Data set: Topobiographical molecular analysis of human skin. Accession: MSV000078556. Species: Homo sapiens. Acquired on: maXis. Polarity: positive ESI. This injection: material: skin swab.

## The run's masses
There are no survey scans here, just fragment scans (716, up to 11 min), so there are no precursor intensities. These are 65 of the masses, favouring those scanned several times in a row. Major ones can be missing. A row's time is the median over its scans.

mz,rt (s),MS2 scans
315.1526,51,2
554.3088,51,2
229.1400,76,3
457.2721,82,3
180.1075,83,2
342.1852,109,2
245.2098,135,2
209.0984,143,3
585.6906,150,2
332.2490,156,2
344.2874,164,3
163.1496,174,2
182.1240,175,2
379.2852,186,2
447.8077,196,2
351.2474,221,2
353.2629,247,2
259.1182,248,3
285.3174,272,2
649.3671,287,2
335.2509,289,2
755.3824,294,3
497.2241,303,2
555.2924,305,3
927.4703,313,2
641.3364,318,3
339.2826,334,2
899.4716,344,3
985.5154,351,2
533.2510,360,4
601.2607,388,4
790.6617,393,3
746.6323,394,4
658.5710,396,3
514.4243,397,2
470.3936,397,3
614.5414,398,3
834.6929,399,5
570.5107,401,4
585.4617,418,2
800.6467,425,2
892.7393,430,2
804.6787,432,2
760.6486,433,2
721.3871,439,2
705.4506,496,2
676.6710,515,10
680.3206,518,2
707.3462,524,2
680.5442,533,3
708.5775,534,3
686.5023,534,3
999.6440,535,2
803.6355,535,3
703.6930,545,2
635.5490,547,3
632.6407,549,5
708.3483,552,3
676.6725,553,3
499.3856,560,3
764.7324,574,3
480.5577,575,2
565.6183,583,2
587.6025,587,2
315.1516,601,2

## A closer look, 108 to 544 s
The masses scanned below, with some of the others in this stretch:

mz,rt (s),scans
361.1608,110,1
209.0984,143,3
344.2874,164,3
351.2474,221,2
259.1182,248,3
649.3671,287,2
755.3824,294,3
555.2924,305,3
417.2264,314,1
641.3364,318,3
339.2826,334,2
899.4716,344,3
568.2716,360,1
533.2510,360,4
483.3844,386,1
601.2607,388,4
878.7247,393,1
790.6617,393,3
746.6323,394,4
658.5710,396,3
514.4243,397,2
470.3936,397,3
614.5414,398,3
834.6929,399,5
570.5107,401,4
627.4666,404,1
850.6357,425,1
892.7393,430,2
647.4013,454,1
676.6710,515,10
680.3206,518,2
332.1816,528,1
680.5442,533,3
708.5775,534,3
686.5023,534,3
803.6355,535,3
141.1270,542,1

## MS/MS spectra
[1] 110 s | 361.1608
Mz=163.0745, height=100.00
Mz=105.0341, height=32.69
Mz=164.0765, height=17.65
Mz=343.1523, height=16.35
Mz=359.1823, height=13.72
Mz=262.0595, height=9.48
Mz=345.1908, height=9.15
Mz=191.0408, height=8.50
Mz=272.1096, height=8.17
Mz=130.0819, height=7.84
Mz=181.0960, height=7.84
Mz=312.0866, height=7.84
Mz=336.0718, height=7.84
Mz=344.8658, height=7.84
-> Tentative composition C20H25O6+. Another ion of the same compound would help confirm this.
Peaks:
  105.0341 = C7H5O+
  163.0745 = C10H11O2+
  343.1523 = C20H23O5+

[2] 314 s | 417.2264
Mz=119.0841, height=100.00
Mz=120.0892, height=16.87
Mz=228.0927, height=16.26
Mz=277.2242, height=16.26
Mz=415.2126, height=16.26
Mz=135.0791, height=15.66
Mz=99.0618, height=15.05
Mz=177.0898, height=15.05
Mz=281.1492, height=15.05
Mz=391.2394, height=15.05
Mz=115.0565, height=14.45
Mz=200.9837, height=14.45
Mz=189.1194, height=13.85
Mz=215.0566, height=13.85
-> Tentative composition C22H34NaO6+. This scan alone may not settle the call.

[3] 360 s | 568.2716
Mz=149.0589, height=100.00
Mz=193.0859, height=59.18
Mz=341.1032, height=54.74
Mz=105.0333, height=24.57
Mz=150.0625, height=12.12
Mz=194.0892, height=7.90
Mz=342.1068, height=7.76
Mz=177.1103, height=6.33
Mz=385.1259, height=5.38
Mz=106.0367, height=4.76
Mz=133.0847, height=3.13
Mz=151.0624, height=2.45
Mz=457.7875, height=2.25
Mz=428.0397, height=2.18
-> Tentative composition C28H42NO11+.
Peaks:
  105.0333 = C7H5O+
  149.0589 = C9H9O2+
  177.1103 = C8H17O4+
  193.0859 = C11H13O3+
  341.1032 = C12H21O11+

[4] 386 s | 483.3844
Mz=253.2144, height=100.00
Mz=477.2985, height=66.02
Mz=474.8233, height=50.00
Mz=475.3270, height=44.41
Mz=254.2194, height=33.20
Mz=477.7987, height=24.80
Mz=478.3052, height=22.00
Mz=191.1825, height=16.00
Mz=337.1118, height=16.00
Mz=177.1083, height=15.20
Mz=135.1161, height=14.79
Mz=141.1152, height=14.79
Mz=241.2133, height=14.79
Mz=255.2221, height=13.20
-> Tentative composition C32H51O3+. Much of the strong signal is not assigned to this ion.

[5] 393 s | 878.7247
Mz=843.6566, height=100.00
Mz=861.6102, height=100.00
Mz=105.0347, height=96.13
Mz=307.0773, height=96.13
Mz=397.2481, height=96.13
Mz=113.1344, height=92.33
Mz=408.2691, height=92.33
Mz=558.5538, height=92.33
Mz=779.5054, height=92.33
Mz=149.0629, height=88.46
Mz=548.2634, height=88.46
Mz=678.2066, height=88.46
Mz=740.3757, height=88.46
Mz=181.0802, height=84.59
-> Tentative composition C56H96NO6+.

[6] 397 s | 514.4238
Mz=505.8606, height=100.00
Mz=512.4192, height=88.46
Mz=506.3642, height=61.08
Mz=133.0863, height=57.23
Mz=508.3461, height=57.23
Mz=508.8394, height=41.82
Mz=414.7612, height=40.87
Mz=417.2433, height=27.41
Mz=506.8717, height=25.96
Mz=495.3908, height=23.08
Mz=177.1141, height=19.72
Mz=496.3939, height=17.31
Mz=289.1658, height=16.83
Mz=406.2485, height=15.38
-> Tentative composition C26H58NO8+. The selected precursor is its M+2 isotope peak.

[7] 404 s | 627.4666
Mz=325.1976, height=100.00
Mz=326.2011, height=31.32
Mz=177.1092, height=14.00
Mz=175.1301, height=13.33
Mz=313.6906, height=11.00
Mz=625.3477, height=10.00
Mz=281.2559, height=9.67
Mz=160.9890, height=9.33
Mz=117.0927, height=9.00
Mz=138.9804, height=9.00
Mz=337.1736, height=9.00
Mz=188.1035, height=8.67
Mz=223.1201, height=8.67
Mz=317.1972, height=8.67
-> [M+H]+ of C32H66O11; a weak lead is CCCCCCCCCCCCOCCOCCOCCOCCOCCOCCOCCOCCOCCOCCO or something close to it. This scan alone may not settle the call.
Peaks:
  175.1301 = C9H19O3+
  177.1092 = C8H17O4+
  317.1972 = C16H29O6+
  325.1976 = C18H29O5+

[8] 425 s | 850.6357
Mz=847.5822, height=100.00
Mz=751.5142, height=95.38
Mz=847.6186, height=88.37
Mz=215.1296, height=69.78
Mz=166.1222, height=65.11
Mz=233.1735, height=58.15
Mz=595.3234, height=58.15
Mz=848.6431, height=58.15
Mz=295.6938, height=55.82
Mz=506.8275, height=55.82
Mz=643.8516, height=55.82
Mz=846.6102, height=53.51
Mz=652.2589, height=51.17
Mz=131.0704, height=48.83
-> Tentative composition C42H90NO15+. The selected precursor is its M+2 isotope peak.

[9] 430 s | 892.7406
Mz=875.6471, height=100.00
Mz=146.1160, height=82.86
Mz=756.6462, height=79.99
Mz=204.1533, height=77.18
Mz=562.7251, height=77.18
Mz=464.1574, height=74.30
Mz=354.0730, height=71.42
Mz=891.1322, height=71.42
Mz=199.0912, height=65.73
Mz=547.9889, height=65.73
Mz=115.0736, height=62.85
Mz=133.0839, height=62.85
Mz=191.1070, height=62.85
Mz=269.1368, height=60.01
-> Tentative composition C57H98NO6+.

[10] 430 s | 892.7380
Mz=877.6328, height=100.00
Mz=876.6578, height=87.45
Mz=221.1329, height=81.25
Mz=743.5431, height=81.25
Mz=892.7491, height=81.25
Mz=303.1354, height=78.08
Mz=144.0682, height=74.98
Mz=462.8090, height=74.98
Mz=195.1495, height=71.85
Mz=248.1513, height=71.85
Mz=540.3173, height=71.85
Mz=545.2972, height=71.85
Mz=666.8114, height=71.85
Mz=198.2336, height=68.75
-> Tentative composition C57H98NO6+.

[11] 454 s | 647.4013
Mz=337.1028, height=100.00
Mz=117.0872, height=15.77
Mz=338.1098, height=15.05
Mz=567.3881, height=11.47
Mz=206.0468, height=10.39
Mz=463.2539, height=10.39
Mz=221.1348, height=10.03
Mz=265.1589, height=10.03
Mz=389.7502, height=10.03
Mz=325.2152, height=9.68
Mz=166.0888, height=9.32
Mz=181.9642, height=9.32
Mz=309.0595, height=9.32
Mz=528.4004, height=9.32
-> Tentative composition C30H63O12S+. Another ion of the same compound would help confirm this.

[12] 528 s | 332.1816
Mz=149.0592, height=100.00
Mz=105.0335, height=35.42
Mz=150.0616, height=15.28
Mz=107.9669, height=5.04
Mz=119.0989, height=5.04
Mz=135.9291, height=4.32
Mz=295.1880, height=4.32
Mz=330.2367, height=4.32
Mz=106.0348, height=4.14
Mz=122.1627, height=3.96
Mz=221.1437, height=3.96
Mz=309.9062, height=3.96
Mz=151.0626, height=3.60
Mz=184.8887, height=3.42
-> Tentative composition C19H26NO4+. This scan alone may not settle the call.
Peaks:
  105.0335 = C7H5O+
  149.0592 = C9H9O2+

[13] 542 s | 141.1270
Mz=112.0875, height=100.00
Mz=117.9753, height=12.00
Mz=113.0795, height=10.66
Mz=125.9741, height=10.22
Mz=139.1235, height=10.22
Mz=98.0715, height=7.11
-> Tentative composition C9H17O+.

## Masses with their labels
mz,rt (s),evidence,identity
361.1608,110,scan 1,tentatively C20H25O6+
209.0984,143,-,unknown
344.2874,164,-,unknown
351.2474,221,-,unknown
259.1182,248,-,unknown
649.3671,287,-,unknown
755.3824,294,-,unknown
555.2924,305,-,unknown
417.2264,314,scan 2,tentatively C22H34NaO6+
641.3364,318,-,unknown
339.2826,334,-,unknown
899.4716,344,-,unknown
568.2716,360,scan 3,tentatively C28H42NO11+
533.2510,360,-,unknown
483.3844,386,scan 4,tentatively C32H51O3+ (the spectrum may be mixed)
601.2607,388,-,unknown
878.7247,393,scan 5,tentatively C56H96NO6+
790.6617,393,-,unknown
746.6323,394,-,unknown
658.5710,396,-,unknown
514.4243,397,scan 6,"perhaps an isotope peak of C26H58NO8+, in a PEG-type series, so probably a contaminant"
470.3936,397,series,"likely an ethoxylated polymer, one of a series 44.026 Da apart in neutral mass"
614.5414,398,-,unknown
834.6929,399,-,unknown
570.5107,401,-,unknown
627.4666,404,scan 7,"tentatively CCCCCCCCCCCCOCCOCCOCCOCCOCCOCCOCCOCCOCCOCCO or an isomer, C32H66O11 [M+H]+, usually a lab contaminant"
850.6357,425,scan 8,perhaps an isotope peak of C42H90NO15+
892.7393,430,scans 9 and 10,tentatively C57H98NO6+
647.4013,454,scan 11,tentatively C30H63O12S+
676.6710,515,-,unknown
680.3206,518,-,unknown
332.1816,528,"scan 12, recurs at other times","tentatively C19H26NO4+ (perhaps background, or a peak's tail)"
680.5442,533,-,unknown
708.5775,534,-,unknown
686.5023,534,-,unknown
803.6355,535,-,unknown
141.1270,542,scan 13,tentatively C9H17O+